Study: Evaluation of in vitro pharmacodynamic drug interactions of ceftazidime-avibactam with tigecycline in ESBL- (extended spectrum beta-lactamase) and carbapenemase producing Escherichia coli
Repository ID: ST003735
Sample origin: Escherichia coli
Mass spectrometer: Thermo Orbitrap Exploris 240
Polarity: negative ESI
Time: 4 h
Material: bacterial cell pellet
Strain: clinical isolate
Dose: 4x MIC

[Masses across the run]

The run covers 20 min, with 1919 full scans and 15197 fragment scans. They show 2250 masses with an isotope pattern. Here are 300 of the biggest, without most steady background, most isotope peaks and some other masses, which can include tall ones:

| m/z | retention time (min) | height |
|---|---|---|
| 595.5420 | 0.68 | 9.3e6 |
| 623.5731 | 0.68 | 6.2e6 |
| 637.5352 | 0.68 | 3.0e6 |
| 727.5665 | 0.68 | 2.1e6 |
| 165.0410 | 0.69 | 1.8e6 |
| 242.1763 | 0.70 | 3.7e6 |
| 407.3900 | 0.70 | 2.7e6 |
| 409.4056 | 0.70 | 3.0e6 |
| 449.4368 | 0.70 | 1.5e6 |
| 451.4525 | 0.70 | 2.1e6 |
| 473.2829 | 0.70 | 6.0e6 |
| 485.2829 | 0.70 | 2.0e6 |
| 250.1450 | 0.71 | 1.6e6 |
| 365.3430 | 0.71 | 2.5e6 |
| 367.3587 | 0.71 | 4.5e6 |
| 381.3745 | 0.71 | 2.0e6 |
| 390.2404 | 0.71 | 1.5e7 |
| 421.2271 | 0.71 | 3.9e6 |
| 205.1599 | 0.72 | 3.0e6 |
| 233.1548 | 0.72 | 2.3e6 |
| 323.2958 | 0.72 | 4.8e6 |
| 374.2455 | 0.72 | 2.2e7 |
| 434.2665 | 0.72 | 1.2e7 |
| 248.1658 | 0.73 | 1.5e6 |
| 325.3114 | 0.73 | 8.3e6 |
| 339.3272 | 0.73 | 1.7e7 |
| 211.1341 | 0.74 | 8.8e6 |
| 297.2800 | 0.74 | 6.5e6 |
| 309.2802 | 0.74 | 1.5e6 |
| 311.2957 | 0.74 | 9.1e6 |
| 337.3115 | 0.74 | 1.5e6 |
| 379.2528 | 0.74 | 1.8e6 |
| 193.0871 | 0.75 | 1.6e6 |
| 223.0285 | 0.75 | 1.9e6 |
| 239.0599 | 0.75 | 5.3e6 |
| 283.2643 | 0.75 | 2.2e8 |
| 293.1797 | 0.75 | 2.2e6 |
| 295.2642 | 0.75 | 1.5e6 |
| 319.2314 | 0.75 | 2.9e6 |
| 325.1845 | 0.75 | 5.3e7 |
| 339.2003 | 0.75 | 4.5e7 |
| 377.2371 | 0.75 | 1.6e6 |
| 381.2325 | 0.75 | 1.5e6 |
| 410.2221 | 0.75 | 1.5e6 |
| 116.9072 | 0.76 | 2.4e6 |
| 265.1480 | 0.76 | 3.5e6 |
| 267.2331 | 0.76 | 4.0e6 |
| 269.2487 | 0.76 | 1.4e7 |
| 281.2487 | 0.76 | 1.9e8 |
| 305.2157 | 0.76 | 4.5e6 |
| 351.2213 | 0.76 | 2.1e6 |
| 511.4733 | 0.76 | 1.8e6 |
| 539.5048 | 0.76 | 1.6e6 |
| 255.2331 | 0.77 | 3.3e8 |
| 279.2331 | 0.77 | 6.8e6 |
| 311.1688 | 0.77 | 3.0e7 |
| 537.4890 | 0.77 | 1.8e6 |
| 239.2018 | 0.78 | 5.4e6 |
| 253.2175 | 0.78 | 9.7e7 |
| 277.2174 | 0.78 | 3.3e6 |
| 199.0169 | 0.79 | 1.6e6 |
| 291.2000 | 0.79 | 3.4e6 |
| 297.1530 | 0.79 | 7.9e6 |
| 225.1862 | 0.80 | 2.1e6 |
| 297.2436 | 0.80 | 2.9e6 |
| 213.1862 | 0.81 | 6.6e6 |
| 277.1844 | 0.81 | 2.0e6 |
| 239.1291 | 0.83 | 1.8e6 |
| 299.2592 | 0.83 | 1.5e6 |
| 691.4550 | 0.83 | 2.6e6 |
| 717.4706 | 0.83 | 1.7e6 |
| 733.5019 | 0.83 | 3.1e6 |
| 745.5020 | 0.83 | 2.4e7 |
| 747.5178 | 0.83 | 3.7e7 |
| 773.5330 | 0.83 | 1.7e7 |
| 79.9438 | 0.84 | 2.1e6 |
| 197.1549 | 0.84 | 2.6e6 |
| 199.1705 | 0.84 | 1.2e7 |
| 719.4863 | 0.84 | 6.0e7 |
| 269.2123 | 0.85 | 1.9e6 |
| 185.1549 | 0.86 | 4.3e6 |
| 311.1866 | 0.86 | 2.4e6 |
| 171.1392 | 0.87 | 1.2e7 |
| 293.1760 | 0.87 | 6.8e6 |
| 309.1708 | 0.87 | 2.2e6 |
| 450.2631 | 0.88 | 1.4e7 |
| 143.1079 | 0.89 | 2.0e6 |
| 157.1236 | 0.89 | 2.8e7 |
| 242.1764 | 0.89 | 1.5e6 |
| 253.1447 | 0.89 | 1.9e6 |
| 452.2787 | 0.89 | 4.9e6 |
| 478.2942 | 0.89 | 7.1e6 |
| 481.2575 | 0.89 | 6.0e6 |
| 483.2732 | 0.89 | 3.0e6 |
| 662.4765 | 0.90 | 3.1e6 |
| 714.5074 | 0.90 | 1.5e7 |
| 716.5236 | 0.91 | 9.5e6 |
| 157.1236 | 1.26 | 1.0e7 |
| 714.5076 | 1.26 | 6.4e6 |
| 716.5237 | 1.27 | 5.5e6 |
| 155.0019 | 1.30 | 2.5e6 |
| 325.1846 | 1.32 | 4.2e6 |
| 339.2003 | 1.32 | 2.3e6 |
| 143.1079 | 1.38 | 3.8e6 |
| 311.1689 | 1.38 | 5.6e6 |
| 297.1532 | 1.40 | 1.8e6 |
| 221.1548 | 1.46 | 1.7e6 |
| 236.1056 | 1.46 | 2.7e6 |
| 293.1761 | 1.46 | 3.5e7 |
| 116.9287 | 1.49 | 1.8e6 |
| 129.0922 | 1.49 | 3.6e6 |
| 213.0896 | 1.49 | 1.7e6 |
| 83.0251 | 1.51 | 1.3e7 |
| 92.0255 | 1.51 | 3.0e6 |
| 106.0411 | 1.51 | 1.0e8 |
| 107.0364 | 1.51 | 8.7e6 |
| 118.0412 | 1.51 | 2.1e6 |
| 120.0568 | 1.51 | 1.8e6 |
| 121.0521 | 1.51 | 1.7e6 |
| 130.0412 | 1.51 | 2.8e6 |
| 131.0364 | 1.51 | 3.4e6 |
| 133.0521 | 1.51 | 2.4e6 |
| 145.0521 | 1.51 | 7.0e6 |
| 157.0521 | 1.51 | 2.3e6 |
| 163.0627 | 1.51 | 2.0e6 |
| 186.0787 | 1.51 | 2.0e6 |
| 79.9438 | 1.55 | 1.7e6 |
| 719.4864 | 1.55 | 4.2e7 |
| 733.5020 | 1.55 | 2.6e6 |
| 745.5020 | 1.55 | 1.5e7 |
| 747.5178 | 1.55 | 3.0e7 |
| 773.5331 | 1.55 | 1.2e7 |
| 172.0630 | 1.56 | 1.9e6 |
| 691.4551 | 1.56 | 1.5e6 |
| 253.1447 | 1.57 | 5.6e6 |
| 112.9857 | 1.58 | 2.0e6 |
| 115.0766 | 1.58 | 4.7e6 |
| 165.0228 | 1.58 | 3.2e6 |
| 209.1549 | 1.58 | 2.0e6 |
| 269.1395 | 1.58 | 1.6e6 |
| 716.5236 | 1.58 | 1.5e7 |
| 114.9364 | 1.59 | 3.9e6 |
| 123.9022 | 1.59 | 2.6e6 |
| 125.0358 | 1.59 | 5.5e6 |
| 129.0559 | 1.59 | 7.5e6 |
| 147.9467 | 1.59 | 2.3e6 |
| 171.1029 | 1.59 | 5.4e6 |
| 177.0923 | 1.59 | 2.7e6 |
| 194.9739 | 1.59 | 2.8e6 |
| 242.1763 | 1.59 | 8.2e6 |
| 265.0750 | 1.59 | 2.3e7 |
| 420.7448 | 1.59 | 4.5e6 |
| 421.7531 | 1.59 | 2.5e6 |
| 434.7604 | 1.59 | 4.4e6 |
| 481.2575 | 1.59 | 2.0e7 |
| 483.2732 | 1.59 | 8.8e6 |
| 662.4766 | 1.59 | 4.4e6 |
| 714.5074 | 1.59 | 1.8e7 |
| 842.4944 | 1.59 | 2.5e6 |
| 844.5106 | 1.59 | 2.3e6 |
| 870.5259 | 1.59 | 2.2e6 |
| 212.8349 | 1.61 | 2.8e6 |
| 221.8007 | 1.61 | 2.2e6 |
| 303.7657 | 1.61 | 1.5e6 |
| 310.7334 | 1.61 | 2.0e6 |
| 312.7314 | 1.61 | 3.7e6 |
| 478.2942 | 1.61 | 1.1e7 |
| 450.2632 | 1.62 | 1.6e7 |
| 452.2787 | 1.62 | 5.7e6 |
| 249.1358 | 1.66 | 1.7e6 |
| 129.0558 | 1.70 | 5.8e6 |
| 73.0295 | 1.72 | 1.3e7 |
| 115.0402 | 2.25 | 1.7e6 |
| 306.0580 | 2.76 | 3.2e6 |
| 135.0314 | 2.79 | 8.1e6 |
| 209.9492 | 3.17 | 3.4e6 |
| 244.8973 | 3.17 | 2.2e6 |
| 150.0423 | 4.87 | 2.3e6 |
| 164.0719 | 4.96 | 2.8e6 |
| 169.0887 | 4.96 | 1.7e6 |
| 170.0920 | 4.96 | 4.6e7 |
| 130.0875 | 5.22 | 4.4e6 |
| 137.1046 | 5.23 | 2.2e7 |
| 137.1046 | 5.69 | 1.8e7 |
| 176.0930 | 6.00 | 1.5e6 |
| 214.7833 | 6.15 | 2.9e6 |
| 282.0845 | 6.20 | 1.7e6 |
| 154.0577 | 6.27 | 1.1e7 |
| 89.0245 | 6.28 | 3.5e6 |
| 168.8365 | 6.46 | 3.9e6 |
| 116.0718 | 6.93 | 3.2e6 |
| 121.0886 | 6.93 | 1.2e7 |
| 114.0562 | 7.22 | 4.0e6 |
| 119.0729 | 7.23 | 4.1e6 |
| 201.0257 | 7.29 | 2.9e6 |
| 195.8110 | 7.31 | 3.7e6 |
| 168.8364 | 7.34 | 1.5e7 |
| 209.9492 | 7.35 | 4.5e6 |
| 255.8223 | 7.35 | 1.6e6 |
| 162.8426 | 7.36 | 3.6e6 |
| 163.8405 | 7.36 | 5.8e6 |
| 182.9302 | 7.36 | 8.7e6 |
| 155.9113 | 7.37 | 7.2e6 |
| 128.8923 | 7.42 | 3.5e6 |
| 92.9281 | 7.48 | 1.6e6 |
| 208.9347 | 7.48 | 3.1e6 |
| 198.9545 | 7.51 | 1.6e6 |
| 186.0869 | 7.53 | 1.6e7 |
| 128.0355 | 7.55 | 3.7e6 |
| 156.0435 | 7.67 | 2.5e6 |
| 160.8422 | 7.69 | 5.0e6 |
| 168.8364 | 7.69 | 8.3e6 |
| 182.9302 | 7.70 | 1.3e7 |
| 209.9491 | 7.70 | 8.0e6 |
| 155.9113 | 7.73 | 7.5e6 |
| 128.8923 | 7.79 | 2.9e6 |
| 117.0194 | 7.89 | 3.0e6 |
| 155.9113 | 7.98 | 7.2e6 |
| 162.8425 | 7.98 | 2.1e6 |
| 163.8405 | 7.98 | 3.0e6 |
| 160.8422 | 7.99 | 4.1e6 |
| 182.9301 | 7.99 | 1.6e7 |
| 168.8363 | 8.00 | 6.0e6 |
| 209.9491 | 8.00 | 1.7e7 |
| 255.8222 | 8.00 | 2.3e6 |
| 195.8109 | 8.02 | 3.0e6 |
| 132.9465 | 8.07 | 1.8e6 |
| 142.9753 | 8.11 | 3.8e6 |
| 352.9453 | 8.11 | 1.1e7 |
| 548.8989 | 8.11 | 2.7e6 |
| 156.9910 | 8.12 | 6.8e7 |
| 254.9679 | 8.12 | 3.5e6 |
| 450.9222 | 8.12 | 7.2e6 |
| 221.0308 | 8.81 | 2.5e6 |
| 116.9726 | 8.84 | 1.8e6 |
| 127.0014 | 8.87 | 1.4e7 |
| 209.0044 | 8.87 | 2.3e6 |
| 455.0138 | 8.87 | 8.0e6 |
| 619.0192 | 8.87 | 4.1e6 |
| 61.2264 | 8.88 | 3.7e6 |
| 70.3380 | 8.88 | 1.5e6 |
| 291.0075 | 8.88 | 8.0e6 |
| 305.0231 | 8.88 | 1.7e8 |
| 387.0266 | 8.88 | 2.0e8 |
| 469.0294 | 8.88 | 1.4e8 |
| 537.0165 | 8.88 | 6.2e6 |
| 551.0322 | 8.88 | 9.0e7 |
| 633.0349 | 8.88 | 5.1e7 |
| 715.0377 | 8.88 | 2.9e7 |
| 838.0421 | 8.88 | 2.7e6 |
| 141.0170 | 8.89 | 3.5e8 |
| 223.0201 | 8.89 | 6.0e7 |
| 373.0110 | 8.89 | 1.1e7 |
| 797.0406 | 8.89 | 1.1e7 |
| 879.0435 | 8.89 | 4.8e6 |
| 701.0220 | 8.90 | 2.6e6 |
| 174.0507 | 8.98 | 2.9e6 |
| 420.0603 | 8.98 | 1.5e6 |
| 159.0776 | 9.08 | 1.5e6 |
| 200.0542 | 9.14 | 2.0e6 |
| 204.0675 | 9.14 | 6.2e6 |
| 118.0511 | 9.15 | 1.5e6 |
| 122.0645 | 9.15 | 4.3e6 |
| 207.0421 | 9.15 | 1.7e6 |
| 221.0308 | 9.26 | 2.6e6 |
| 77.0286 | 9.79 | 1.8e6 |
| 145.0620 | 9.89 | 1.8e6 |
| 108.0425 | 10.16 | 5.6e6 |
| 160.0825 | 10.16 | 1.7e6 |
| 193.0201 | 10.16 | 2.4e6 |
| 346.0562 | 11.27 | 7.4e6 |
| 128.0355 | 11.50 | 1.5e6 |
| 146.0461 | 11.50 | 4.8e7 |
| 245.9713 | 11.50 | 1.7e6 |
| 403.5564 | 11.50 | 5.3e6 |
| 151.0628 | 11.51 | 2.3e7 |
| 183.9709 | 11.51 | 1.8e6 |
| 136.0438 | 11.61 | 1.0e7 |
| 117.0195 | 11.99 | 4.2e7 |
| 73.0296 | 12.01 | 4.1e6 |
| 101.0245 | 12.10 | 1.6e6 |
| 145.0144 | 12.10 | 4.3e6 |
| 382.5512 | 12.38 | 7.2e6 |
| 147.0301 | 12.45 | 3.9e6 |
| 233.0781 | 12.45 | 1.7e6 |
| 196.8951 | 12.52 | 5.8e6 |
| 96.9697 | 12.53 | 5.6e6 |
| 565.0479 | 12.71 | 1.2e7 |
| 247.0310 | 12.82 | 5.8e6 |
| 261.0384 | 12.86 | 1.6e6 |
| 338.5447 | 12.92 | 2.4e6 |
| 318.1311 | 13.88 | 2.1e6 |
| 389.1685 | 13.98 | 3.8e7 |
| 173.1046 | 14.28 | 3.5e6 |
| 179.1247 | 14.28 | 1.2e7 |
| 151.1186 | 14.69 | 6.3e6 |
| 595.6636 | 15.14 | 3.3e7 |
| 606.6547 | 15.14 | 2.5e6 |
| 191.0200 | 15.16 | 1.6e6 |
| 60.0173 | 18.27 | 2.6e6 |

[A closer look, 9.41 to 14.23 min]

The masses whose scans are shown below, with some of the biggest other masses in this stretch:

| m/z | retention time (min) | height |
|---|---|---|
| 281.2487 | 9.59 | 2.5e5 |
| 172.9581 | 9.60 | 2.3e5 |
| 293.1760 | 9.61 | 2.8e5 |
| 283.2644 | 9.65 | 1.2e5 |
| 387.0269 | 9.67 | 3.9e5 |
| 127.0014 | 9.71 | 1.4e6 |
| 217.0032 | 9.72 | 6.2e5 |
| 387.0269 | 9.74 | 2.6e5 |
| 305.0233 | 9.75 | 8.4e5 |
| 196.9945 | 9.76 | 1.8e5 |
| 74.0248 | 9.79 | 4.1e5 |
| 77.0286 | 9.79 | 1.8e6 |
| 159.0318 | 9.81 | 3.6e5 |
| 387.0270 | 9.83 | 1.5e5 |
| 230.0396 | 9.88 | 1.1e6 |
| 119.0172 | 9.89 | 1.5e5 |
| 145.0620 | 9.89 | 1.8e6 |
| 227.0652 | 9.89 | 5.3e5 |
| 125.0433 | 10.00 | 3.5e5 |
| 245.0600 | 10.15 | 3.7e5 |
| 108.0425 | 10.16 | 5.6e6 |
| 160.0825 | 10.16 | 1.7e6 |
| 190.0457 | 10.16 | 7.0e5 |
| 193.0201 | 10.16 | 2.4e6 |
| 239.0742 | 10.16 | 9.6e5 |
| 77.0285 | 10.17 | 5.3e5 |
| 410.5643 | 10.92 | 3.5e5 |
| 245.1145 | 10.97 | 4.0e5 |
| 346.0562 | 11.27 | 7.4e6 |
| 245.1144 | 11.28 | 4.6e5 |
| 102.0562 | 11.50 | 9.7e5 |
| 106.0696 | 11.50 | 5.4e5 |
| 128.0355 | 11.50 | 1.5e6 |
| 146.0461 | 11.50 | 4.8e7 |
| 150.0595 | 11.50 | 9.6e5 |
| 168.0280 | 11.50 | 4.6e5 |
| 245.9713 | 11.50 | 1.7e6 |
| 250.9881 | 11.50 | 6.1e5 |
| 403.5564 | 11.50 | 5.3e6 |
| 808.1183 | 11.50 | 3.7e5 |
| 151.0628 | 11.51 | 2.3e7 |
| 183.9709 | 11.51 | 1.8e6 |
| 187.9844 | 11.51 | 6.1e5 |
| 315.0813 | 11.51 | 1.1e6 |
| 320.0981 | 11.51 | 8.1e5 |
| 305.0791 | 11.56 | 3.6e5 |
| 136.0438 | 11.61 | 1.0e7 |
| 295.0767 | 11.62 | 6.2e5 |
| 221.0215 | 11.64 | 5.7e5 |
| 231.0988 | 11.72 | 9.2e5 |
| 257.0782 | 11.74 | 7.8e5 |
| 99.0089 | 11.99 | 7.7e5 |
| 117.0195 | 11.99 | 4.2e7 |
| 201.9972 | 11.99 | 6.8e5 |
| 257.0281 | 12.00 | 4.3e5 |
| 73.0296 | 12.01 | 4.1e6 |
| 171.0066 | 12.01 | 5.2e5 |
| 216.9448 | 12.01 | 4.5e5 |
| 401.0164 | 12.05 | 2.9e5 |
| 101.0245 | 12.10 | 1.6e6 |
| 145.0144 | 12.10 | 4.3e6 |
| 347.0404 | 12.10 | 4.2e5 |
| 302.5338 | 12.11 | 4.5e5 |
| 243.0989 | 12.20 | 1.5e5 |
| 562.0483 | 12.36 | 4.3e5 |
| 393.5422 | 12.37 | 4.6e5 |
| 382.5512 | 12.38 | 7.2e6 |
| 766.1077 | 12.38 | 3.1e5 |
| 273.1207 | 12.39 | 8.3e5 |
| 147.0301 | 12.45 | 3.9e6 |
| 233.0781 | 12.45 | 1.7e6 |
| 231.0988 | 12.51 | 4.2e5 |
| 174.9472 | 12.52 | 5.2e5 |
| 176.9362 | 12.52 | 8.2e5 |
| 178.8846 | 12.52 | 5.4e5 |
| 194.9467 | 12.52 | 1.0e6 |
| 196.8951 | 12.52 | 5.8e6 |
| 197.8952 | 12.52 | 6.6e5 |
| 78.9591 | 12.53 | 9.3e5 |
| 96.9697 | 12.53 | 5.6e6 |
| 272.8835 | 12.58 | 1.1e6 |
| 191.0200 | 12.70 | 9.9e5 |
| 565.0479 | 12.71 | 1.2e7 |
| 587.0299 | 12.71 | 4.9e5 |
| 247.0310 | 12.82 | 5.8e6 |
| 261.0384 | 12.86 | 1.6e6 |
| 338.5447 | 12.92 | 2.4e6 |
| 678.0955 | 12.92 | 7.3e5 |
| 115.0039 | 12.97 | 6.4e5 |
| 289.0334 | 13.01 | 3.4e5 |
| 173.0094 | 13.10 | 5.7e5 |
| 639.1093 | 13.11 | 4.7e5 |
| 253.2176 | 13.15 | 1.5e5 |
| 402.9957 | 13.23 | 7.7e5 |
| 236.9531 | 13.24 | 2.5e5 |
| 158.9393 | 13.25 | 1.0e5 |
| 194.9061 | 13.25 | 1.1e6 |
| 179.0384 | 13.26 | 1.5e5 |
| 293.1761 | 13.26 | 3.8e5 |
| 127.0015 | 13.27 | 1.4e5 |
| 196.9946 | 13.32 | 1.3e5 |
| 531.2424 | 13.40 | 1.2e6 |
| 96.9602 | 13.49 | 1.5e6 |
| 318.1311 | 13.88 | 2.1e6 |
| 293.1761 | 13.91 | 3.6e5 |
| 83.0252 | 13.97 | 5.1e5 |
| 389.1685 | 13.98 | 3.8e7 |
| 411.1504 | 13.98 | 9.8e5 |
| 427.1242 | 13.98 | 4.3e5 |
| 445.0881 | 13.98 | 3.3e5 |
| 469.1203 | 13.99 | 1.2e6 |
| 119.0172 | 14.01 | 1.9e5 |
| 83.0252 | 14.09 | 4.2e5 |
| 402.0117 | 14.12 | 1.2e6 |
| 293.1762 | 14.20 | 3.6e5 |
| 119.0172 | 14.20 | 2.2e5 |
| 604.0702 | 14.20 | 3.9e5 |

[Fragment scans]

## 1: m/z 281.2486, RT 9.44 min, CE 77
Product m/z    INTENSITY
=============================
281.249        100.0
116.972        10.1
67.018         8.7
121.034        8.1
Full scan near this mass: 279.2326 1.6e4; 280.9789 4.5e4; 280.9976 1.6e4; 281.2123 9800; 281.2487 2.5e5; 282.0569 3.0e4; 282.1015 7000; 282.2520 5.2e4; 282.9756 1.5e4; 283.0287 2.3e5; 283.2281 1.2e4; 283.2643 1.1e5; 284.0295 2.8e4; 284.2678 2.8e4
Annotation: Best ion formula, uncertain: C18H33O2-.

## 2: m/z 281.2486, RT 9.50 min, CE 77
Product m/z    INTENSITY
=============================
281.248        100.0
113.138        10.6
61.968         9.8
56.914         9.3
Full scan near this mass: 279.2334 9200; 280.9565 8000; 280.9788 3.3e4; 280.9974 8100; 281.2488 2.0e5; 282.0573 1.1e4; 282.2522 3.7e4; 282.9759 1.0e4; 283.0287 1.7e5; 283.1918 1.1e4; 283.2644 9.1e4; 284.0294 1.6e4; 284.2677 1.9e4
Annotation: The ion is C18H33O2-.

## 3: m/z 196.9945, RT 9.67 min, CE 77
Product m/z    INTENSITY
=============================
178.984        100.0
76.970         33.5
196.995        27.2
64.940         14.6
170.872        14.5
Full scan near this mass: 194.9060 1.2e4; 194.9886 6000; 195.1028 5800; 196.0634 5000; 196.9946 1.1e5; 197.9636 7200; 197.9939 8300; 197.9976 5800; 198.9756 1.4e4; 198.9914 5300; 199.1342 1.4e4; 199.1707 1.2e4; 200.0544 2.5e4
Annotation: Best ion formula, uncertain: C5H9O4S2-. Confidence 0.52.
Structure candidates for C4H8O2S2 [M+HCOO]-, most likely first:
  1,2-dithiane-4,5-diol, OC1CSSCC1O 0.11
  other 0.89
Fragment ions:
  m/z 76.970 CHO2S-
  m/z 178.984 C5H7O3S2- (loss of H2O)
  m/z 196.995 C5H9O4S2- (precursor)

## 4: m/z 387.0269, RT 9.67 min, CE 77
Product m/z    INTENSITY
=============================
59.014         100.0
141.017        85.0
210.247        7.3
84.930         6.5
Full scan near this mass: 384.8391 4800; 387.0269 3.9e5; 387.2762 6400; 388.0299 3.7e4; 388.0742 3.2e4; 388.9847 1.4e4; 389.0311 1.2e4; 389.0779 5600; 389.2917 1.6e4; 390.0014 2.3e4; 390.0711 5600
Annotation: Probably not a sample metabolite as such: salt cluster ion, C10H15O10Na4-. Confidence 0.87.

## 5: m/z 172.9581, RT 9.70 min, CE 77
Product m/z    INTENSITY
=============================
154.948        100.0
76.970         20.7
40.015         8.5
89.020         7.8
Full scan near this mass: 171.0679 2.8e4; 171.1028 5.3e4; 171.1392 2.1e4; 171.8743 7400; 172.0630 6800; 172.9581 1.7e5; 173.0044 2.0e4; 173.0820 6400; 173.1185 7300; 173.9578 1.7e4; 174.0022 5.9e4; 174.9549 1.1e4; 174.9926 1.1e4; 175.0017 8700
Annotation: Likely inorganic or metal-containing ion. Confidence 0.65.

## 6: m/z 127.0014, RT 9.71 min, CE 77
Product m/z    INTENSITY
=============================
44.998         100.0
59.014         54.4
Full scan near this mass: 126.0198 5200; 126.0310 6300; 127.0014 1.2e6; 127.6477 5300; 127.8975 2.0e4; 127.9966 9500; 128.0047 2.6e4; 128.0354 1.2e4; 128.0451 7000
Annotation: Probably not a sample metabolite as such: salt cluster ion, C3H4O4Na-. Confidence 0.97.

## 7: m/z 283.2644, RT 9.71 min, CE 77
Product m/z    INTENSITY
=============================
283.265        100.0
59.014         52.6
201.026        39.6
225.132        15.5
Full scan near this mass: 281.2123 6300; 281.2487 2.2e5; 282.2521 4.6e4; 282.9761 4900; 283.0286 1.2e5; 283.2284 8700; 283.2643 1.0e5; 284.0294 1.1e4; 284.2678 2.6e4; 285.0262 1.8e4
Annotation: C18H35O2-; most likely C18H36O2 as [M-H]-. No structure assigned. The spectrum may be mixed.

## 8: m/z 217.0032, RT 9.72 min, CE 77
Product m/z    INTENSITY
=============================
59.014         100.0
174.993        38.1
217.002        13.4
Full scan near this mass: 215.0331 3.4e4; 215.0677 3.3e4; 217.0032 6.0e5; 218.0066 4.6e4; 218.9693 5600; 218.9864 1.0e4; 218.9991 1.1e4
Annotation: Precursor loses C2H2O to 174.993. Formula: undetermined. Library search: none.

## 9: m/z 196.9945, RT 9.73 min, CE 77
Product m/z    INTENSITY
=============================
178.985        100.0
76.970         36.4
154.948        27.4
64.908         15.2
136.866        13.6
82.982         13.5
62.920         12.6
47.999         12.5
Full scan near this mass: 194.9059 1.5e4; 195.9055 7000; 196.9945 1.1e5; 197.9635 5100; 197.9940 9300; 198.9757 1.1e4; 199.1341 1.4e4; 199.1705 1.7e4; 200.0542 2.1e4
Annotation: Likely inorganic or metal-containing ion. This scan alone may not settle the call. Confidence 0.78.

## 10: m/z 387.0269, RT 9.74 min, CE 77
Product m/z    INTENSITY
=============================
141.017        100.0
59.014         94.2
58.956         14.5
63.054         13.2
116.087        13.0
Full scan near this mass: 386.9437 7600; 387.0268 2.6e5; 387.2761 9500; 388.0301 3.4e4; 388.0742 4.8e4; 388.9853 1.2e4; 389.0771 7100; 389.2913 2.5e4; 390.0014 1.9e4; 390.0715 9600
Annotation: Probably not a sample metabolite as such: salt cluster ion, C10H15O10Na4-. This scan alone may not settle the call. Confidence 0.85.

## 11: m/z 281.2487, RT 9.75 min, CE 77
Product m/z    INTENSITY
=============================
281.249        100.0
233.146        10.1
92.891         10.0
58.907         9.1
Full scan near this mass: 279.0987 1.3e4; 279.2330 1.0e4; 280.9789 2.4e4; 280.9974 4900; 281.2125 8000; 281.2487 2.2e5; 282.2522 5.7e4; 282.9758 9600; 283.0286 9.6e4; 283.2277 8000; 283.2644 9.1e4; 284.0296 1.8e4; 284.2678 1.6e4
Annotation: The ion is C18H33O2-.

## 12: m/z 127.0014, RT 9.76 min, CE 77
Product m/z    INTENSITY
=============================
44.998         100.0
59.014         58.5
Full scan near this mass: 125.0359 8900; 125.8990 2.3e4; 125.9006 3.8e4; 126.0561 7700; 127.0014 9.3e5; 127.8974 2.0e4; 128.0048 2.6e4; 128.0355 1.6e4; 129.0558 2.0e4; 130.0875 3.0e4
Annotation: Probably not a sample metabolite as such: salt cluster ion, C3H4O4Na-. Confidence 0.97.

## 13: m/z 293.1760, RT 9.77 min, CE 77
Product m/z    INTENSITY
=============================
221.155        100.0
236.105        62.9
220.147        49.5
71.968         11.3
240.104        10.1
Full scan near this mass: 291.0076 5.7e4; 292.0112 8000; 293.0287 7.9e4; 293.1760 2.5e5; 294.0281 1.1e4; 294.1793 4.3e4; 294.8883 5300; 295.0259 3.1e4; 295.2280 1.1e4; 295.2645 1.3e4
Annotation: Candidate ion formulas, none certain: C17H25O4-, score 0.90. If right, neutral C15H22O2, [M+CH3COO]-. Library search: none.

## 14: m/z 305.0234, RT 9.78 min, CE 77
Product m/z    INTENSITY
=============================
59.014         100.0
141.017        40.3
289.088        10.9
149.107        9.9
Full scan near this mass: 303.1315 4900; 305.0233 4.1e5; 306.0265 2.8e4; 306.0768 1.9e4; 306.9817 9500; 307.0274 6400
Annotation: Probably not a sample metabolite as such: salt cluster ion, C8H12O8Na3-. This scan alone may not settle the call. Confidence 0.95.

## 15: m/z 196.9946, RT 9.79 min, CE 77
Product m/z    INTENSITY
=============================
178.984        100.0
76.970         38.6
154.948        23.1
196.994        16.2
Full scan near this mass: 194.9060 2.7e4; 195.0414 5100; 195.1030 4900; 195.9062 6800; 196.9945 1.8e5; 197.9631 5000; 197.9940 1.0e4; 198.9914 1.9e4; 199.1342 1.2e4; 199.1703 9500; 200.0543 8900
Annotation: Likely inorganic or metal-containing ion. This scan alone may not settle the call. Confidence 0.78.

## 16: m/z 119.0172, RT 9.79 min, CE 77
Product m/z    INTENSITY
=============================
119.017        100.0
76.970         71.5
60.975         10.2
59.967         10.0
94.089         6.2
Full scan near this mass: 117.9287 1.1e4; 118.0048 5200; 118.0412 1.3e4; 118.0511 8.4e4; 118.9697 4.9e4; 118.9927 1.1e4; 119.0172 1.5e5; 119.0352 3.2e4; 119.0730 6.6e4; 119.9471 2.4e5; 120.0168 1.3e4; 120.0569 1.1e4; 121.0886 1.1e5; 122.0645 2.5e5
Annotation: Best ion formula, uncertain: C4H7O2S-. Confidence 0.51. Class: Sulfonyls. The spectrum may be mixed.
Fragment ions:
  m/z 60.975 CHOS- (loss of C3H6O)
  m/z 76.970 CHO2S- (loss of C3H6)
  m/z 119.017 C4H7O2S- (precursor)

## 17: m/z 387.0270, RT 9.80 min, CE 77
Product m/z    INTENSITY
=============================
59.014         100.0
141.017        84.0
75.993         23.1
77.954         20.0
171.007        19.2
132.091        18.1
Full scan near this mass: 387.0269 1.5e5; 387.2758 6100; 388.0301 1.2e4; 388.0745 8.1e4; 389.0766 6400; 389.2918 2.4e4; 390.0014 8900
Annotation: Probably not a sample metabolite as such: salt cluster ion, C10H15O10Na4-. This scan alone may not settle the call. Confidence 0.85.

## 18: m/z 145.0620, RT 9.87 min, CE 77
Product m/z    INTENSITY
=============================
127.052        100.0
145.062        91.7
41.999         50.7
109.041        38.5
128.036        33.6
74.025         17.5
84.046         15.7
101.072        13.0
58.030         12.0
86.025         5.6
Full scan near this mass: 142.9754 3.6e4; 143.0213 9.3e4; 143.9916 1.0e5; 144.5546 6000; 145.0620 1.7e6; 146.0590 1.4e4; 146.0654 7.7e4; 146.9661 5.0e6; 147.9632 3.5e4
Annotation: The ion is C5H9N2O3-. Confidence 1.00. Class: Carboxylic acids and derivatives.
Fragment ions:
  m/z 41.999 CNO-
  m/z 58.030 C2H4NO- (loss of C3H5NO2)
  m/z 74.025 C2H4NO2- (loss of C3H5NO)
  m/z 84.046 C4H6NO- (loss of CH3NO2)
  m/z 86.025 C3H4NO2- (loss of C2H5NO)
  m/z 101.072 C4H9N2O- (loss of CO2)
  m/z 109.041 C5H5N2O- (loss of 2 H2O)
  m/z 127.052 C5H7N2O2- (loss of H2O)
  m/z 128.036 C5H6NO3- (loss of NH3)
  m/z 145.062 C5H9N2O3- (precursor)

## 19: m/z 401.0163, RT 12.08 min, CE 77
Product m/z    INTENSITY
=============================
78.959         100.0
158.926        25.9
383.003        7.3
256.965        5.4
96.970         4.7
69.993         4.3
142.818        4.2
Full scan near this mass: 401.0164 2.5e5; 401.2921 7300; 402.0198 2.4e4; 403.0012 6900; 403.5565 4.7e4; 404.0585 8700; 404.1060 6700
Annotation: Putatively TDP (C10H16N2O11P2, [M-H]-): Cc1cn(C2CC(O)C(COP(=O)(O)OP(=O)(O)O)O2)c(=O)[nH]c1=O. Belongs to Pyrimidine nucleotides.
Fragment ions:
  m/z 78.959 O3P- metaphosphate
  m/z 96.970 H2O4P- dihydrogen phosphate

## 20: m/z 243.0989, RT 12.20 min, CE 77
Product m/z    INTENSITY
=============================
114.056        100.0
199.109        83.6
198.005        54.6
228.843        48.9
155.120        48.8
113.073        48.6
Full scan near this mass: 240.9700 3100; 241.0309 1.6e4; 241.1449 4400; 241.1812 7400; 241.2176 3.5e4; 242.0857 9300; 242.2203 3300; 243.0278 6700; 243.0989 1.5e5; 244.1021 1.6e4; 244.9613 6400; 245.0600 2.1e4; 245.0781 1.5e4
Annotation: C10H15N2O5-; most likely C10H16N2O5 as [M-H]-. No structure assigned. Confidence 0.98. Class: Carboxylic acids and derivatives.
Structure candidates for C10H16N2O5 [M-H]-, most likely first:
  Prolylglutamic acid, O=C(O)CCC(NC(=O)C1CCCN1)C(=O)O 0.40
  other 0.60
Fragment ions:
  m/z 113.073 C5H9N2O-
  m/z 114.056 C5H8NO2-
  m/z 199.109 C9H15N2O3- (loss of CO2)

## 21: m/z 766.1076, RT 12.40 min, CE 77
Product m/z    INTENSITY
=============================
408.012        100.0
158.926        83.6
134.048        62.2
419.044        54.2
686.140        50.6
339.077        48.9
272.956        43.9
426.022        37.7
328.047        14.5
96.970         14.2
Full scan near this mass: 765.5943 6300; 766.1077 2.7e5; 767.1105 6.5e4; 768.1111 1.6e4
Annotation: Neutral formula C21H36N7O16P3S ([M-H]-); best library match Coenzyme a, SMILES c1nc(N)c2ncn(C3OC(COP(=O)(O)OP(=O)(O)OCC(C)(C)C(O)C(O)=NCCC(O)=NCCS)C(OP(=O)(O)O)C3O)c2n1. Isomers are not excluded. Compound class: Purine nucleotides.
Fragment ions:
  m/z 134.048 C5H4N5- deprotonated adenine

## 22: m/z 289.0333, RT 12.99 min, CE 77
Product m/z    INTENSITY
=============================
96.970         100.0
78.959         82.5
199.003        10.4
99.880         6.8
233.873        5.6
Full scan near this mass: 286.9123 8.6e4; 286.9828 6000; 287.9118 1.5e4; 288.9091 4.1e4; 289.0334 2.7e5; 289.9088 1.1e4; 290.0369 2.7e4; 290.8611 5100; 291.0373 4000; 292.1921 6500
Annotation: C7H14O10P-; most likely C7H15O10P as [M-H]-. No structure assigned. Confidence 0.97. Class: Organooxygen compounds.
Structure candidates for C7H15O10P [M-H]-, most likely first:
  O=CC(O)C(O)C(O)C(O)C(O)COP(=O)(O)O 0.11
  O=P(O)(O)OCC1OC(O)(CO)C(O)C(O)C1O 0.06
  other 0.83
Fragment ions:
  m/z 78.959 O3P-
  m/z 96.970 H2O4P-

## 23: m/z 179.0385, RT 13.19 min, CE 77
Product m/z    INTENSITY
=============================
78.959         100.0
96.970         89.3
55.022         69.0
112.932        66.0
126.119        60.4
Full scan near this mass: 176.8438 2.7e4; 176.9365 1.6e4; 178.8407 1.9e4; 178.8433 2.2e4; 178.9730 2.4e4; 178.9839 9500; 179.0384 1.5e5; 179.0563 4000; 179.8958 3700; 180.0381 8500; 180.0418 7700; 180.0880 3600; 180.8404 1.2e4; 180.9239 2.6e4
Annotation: Likely inorganic or metal-containing ion. Confidence 0.65.

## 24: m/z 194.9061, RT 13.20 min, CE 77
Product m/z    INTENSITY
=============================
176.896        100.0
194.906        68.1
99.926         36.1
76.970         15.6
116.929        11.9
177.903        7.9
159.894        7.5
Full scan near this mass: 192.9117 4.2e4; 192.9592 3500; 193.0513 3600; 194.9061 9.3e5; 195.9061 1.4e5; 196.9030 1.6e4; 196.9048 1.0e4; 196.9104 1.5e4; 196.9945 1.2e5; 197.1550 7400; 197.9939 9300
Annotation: Likely inorganic or metal-containing ion. Confidence 0.80.

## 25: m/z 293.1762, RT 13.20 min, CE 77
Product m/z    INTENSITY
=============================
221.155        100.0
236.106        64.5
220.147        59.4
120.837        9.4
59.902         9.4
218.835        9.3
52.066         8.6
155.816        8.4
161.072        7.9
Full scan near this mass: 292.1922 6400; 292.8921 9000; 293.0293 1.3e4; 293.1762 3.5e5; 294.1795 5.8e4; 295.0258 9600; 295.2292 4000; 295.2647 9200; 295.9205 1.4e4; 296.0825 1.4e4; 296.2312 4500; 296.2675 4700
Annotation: Candidate ion formulas, none certain: C17H25O4-, score 0.88. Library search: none.

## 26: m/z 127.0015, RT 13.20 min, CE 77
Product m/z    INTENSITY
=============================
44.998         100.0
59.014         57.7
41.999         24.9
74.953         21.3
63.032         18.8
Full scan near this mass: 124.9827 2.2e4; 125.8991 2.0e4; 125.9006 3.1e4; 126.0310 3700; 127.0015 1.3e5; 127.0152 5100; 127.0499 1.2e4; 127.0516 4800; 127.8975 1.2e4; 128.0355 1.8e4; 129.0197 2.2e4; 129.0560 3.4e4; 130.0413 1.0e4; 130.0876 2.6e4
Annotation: Probably not a sample metabolite as such: salt cluster ion, C3H4O4Na-. This scan alone may not settle the call. Confidence 0.95.

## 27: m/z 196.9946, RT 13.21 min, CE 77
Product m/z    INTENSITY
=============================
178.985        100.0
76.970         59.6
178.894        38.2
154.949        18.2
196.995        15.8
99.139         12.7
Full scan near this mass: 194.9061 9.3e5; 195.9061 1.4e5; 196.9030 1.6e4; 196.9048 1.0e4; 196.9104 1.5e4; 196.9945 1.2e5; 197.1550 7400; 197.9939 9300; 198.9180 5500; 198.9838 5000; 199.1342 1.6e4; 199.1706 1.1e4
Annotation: Likely inorganic or metal-containing ion. Confidence 0.80.

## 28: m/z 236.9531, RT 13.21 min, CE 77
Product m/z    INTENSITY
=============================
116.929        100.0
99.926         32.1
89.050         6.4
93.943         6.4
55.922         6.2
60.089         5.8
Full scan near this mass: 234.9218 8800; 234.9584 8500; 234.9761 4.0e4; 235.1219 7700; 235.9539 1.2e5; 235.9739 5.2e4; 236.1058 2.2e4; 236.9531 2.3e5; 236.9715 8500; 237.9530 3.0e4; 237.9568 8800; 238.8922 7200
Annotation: Likely inorganic or metal-containing ion. This scan alone may not settle the call. Confidence 0.78.

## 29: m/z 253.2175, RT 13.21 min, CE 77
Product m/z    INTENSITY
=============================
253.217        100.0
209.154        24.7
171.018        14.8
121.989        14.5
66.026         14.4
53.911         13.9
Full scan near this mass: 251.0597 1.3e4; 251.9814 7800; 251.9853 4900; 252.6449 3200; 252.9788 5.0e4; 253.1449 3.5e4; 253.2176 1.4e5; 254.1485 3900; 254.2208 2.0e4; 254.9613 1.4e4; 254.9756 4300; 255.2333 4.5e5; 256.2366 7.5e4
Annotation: C16H29O2-; most likely C16H30O2 as [M-H]-. No structure assigned.

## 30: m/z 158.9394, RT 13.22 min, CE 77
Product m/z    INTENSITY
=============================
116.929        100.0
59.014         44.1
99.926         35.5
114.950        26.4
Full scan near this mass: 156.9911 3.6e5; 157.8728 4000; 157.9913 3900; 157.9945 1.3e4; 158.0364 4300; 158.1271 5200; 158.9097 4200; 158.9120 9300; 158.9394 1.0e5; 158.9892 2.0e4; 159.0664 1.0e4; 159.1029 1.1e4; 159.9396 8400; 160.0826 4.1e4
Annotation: Likely inorganic or metal-containing ion. Confidence 0.80.

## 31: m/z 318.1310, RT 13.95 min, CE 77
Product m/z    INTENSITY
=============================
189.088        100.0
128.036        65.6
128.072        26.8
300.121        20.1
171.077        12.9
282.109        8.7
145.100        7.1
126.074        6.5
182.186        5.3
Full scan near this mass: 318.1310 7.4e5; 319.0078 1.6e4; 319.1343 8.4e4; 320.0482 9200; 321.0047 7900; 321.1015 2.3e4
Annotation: The ion is C12H20N3O7-. Confidence 1.00. Class: Carboxylic acids and derivatives.
Fragment ions:
  m/z 128.036 C5H6NO3-
  m/z 128.072 C6H10NO2-
  m/z 171.077 C7H11N2O3-
  m/z 189.088 C7H13N2O4-
  m/z 282.109 C12H16N3O5- (loss of 2 H2O)
  m/z 300.121 C12H18N3O6- (loss of H2O)

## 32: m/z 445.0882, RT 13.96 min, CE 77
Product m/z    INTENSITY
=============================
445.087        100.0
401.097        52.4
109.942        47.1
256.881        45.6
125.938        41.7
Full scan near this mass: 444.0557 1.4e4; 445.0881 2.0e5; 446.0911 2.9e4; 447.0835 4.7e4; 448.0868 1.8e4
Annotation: Likely inorganic or metal-containing ion. Confidence 0.65.

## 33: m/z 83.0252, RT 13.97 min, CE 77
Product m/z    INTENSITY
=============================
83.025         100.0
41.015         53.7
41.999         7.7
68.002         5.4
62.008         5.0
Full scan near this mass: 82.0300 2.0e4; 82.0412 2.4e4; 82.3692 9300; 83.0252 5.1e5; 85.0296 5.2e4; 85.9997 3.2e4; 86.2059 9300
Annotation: C3H3N2O-; most likely C3H4N2O as [M-H]-. No structure assigned. Confidence 0.99.
Structure candidates for C3H4N2O [M-H]-, most likely first:
  N-cyanoacetamide, CC(=O)NC#N 0.37
  other 0.63
Fragment ions:
  m/z 41.999 CNO- (loss of C2H3N)
  m/z 68.002 C2N2O-•
  m/z 83.025 C3H3N2O- (precursor)

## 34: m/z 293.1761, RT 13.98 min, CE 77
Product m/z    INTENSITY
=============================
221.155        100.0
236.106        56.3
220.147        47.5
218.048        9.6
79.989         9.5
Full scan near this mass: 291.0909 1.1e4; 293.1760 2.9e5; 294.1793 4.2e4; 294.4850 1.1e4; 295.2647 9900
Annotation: The ion is C17H25O4-. Confidence 1.00. Class: Prenol lipids.
Fragment ions:
  m/z 220.147 C14H20O2-•
  m/z 221.155 C14H21O2- (loss of C3H4O2)
  m/z 236.106 C13H16O4-•

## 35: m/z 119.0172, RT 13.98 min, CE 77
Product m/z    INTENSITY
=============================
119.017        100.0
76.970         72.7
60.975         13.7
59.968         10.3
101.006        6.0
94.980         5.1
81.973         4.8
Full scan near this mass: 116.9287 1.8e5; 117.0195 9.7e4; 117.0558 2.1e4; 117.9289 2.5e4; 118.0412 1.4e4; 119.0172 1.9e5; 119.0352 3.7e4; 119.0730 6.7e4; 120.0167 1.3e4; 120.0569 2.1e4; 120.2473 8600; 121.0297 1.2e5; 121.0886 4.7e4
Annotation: Best ion formula, uncertain: C4H7O2S-. Confidence 0.51. Class: Sulfonyls.
Fragment ions:
  m/z 60.975 CHOS- (loss of C3H6O)
  m/z 76.970 CHO2S- (loss of C3H6)
  m/z 101.006 C4H5OS- (loss of H2O)
  m/z 119.017 C4H7O2S- (precursor)

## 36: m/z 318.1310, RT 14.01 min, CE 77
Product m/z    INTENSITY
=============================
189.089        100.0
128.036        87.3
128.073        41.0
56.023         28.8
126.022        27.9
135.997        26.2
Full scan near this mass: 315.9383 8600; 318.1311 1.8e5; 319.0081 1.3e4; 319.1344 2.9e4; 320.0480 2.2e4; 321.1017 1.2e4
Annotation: The ion is C12H20N3O7-. Confidence 1.00. Class: Carboxylic acids and derivatives.
Fragment ions:
  m/z 128.036 C5H6NO3-
  m/z 128.073 C6H10NO2-
  m/z 189.089 C7H13N2O4-

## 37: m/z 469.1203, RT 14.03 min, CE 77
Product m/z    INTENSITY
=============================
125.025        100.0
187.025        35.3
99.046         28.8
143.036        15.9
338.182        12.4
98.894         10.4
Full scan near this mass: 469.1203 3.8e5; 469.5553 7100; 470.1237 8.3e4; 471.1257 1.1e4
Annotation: Best ion formula, uncertain: C17H25O15-. Confidence 0.81. Class: Organooxygen compounds.
Fragment ions:
  m/z 99.046 C5H7O2-
  m/z 125.025 C6H5O3-
  m/z 143.036 C6H7O4-
  m/z 187.025 C7H7O6-

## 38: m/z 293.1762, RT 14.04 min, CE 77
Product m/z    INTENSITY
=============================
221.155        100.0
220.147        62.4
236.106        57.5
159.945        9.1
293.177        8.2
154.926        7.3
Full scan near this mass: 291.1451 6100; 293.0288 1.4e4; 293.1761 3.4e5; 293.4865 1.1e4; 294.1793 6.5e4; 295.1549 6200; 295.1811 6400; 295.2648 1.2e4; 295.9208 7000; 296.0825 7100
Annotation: The ion is C17H25O4-. Confidence 1.00. Class: Prenol lipids.
Structure candidates for C17H26O4 [M-H]-, most likely first:
  Embelin, CCCCCCCC=CCCc1c(O)c(O)cc(O)c1O 0.30
  other 0.70
Fragment ions:
  m/z 220.147 C14H20O2-•
  m/z 221.155 C14H21O2- (loss of C3H4O2)
  m/z 236.106 C13H16O4-•
  m/z 293.177 C17H25O4- (precursor)

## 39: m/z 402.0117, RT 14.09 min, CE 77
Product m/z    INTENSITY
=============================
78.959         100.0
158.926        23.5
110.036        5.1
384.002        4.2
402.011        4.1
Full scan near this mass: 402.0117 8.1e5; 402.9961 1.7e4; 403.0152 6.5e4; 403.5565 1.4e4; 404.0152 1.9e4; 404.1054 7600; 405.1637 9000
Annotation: Best structure, with high confidence: Cytidine 5'-diphosphate, N=c1ccn(C2OC(COP(=O)(O)OP(=O)(O)O)C(O)C2O)c(O)n1 (C9H15N3O11P2, [M-H]-). Confidence 0.90. Class: Pyrimidine nucleotides.
Structure candidates for C9H15N3O11P2 [M-H]-, most likely first:
  Cytidine 5'-diphosphate, N=c1ccn(C2OC(COP(=O)(O)OP(=O)(O)O)C(O)C2O)c(O)n1 0.90
  other 0.10
Fragment ions:
  m/z 78.959 O3P- metaphosphate
  m/z 110.036 C4H4N3O-
  m/z 384.002 C9H12N3O10P2- (loss of H2O)
  m/z 402.011 C9H14N3O11P2- (precursor)

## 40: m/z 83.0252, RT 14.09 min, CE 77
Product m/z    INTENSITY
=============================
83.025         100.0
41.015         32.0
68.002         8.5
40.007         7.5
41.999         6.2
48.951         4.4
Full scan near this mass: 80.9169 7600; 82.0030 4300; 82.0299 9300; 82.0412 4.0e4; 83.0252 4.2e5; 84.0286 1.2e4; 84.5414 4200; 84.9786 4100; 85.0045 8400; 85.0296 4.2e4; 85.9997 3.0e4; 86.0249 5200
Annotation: C3H3N2O-; most likely C3H4N2O as [M-H]-. No structure assigned. Confidence 0.97.
Structure candidates for C3H4N2O [M-H]-, most likely first:
  N-cyanoacetamide, CC(=O)NC#N 0.43
  other 0.57
Fragment ions:
  m/z 41.999 CNO- (loss of C2H3N)
  m/z 68.002 C2N2O-•
  m/z 83.025 C3H3N2O- (precursor)

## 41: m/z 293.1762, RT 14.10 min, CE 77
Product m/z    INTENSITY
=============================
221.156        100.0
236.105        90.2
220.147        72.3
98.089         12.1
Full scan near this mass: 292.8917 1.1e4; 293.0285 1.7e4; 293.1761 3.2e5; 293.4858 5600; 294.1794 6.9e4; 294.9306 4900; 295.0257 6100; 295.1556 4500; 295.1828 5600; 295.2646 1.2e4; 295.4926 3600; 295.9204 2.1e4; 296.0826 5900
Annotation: C17H25O4-; most likely C17H26O4 as [M-H]-. No structure assigned. Confidence 0.97.
Structure candidates for C17H26O4 [M-H]-, most likely first:
  CC(C)(C)C1=CC(O)(CCC(=O)O)C=C(C(C)(C)C)C1=O 0.36
  CCOC(=O)C1=CC(O)(C(C)(C)C)C(=O)C(C(C)(C)C)=C1 0.04
  (3,5-ditert-butyl-4-hydroxyphenyl) 3-hydroxypropanoate, CC(C)(C)c1cc(OC(=O)CCO)cc(C(C)(C)C)c1O 0.04
  other 0.56
Fragment ions:
  m/z 220.147 C14H20O2-•
  m/z 221.156 C14H21O2- (loss of C3H4O2)
  m/z 236.105 C13H16O4-•

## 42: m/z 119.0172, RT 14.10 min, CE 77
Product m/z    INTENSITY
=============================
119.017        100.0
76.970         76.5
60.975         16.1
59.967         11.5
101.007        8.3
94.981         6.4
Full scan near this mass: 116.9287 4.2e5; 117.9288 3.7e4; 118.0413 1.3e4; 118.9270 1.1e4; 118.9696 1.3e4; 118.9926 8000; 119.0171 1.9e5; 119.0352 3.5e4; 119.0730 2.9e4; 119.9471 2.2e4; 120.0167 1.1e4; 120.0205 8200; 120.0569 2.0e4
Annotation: Best ion formula, uncertain: C4H7O2S-. Confidence 0.51. Class: Sulfonyls.
Fragment ions:
  m/z 60.975 CHOS- (loss of C3H6O)
  m/z 76.970 CHO2S- (loss of C3H6)
  m/z 101.007 C4H5OS- (loss of H2O)
  m/z 119.017 C4H7O2S- (precursor)

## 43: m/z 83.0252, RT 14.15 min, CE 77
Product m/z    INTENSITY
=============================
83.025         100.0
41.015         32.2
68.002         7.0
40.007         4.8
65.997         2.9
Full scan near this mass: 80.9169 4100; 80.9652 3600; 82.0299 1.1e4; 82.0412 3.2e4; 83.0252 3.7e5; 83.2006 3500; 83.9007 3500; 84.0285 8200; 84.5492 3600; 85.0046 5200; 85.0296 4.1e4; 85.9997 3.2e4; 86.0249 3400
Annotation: C3H3N2O-; most likely C3H4N2O as [M-H]-. No structure assigned. Confidence 0.99.
Structure candidates for C3H4N2O [M-H]-, most likely first:
  N-cyanoacetamide, CC(=O)NC#N 0.43
  other 0.57
Fragment ions:
  m/z 68.002 C2N2O-•
  m/z 83.025 C3H3N2O- (precursor)

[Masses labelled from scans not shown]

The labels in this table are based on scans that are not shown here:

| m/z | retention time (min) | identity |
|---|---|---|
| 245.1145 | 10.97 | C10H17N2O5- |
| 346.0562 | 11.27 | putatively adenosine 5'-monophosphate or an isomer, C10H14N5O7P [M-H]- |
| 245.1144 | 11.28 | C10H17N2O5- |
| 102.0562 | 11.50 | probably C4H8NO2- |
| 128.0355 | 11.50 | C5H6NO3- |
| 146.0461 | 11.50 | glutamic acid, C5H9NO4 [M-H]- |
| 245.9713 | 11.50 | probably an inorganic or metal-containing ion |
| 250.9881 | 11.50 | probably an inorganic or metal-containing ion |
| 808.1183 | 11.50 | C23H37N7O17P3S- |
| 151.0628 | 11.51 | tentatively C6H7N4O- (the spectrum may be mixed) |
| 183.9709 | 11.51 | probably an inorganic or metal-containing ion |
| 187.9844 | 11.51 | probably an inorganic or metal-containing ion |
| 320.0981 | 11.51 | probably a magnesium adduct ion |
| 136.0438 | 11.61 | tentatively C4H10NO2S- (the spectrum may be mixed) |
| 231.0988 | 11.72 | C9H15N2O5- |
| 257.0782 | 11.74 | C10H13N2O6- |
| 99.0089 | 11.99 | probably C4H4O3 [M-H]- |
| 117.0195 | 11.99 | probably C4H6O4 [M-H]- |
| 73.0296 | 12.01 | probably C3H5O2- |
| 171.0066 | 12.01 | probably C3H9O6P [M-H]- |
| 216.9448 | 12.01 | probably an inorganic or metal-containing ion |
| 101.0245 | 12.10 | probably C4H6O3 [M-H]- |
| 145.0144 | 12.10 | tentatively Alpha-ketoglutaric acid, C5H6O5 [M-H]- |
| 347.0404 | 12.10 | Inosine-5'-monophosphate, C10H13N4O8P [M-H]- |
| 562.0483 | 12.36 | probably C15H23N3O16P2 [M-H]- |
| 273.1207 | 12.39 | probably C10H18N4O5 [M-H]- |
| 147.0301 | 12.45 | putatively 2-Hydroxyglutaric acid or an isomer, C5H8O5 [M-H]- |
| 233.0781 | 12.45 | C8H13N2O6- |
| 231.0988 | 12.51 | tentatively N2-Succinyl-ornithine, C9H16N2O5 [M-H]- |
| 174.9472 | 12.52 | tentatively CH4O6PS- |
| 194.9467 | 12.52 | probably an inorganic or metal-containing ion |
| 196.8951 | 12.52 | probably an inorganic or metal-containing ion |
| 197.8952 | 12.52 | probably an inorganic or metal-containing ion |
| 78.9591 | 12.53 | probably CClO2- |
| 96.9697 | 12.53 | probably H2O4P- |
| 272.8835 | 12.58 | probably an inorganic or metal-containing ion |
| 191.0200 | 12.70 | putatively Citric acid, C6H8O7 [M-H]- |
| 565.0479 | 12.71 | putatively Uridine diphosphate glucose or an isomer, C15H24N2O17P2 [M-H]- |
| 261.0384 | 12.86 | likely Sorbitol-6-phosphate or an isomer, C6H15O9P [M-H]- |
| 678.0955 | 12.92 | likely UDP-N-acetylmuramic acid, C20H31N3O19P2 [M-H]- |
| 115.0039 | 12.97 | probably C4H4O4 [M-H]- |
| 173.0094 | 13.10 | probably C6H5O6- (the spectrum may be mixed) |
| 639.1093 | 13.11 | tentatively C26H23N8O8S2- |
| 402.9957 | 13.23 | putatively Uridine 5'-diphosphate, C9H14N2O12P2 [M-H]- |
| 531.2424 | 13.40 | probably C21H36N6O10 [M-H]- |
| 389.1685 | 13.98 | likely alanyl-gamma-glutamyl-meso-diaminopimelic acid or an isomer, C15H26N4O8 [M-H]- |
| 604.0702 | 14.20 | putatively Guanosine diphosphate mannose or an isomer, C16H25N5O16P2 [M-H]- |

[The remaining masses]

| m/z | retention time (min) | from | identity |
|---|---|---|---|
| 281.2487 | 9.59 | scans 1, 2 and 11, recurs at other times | tentatively C18H33O2- (perhaps background, or a peak's tail) |
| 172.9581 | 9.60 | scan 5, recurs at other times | probably an inorganic or metal-containing ion (perhaps background, or a peak's tail) |
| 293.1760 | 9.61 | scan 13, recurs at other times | unknown (perhaps background, or a peak's tail) |
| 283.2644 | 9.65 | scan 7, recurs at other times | probably C18H36O2 [M-H]- (the spectrum may be mixed) (perhaps background, or a peak's tail) |
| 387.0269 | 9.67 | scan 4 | probably a salt cluster ion |
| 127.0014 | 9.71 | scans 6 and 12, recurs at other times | probably a salt cluster ion (perhaps background, or a peak's tail) |
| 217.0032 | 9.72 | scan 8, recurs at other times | unknown (perhaps background, or a peak's tail) |
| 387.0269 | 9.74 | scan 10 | probably a salt cluster ion |
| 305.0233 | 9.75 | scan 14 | probably a salt cluster ion |
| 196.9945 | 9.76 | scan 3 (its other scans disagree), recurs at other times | tentatively C5H9O4S2- (perhaps background, or a peak's tail) |
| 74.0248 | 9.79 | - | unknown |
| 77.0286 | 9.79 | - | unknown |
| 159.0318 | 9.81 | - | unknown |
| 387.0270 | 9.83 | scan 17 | probably a salt cluster ion |
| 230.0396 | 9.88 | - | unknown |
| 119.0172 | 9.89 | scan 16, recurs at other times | tentatively C4H7O2S- (the spectrum may be mixed) (perhaps background, or a peak's tail) |
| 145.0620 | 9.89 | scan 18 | C5H9N2O3- |
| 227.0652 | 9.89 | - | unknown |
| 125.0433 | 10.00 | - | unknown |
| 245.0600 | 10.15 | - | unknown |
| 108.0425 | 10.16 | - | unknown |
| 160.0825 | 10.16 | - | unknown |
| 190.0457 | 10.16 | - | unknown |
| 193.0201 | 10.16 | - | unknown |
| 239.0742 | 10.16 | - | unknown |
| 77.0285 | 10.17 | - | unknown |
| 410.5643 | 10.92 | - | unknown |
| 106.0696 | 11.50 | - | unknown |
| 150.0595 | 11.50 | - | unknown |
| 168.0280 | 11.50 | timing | probably [M+Na-2H]- of the molecule that gives 146.0461 (glutamic acid) |
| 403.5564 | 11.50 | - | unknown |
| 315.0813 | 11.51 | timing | probably [2M+Na-2H]- of the molecule that gives 146.0461 (glutamic acid) |
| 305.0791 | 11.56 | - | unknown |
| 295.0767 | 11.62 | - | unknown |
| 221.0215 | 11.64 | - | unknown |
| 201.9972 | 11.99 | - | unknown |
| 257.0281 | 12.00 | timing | probably [2M+Na-2H]- of the molecule that gives 117.0195 (C4H6O4) |
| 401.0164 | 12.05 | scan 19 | putatively TDP, C10H16N2O11P2 [M-H]- |
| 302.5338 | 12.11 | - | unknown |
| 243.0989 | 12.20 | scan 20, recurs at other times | probably C10H16N2O5 [M-H]- (perhaps background, or a peak's tail) |
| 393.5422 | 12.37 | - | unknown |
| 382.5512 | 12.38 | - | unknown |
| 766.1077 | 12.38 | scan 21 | putatively Coenzyme a, C21H36N7O16P3S [M-H]- |
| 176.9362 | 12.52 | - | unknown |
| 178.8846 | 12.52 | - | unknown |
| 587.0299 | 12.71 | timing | probably [M+Na-2H]- of the molecule that gives 565.0479 (putatively Uridine diphosphate glucose or an isomer) |
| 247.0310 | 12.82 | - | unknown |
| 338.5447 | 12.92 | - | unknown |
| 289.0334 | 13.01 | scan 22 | probably C7H15O10P [M-H]- |
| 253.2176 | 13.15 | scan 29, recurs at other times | probably C16H30O2 [M-H]- (perhaps background, or a peak's tail) |
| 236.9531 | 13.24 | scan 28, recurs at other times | probably an inorganic or metal-containing ion (perhaps background, or a peak's tail) |
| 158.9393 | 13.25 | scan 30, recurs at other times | probably an inorganic or metal-containing ion (perhaps background, or a peak's tail) |
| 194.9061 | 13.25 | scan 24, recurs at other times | probably an inorganic or metal-containing ion (perhaps background, or a peak's tail) |
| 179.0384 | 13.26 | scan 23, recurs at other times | probably an inorganic or metal-containing ion (perhaps background, or a peak's tail) |
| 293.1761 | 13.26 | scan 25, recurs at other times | unknown (perhaps background, or a peak's tail) |
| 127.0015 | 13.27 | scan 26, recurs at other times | probably a salt cluster ion (perhaps background, or a peak's tail) |
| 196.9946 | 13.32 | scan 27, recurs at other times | probably an inorganic or metal-containing ion (perhaps background, or a peak's tail) |
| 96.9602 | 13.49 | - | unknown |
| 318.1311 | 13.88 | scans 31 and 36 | C12H20N3O7- |
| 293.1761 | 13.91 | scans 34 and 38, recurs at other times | C17H25O4- (perhaps background, or a peak's tail) |
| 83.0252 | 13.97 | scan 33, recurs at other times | probably C3H4N2O [M-H]- (perhaps background, or a peak's tail) |
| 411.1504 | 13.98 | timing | probably [M+Na-2H]- of the molecule that gives 389.1685 (C15H26N4O8) |
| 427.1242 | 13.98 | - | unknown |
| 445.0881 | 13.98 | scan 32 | probably an inorganic or metal-containing ion |
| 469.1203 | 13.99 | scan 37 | tentatively C17H25O15- |
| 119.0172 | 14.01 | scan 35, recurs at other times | tentatively C4H7O2S- (perhaps background, or a peak's tail) |
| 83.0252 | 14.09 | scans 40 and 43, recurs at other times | probably C3H4N2O [M-H]- (perhaps background, or a peak's tail) |
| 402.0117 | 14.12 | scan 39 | Cytidine 5'-diphosphate, C9H15N3O11P2 [M-H]- |
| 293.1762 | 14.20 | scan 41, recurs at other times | probably C17H26O4 [M-H]- (perhaps background, or a peak's tail) |
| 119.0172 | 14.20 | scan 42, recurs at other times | tentatively C4H7O2S- (perhaps background, or a peak's tail) |

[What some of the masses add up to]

- At 11.50 min, 3 masses probably come from one molecule, glutamic acid (C5H9NO4): 146.0461 [M-H]-, 168.0280 [M+Na-2H]- and 315.0813 [2M+Na-2H]-.
- At 11.99 min, 2 masses probably come from one molecule, C4H6O4: 117.0195 [M-H]- and 257.0281 [2M+Na-2H]-.
- At 12.71 min, 2 masses probably come from one molecule, putatively Uridine diphosphate glucose or an isomer (C15H24N2O17P2): 565.0479 [M-H]- and 587.0299 [M+Na-2H]-.
- At 13.98 min, 2 masses probably come from one molecule, likely alanyl-gamma-glutamyl-meso-diaminopimelic acid or an isomer (C15H26N4O8): 389.1685 [M-H]- and 411.1504 [M+Na-2H]-.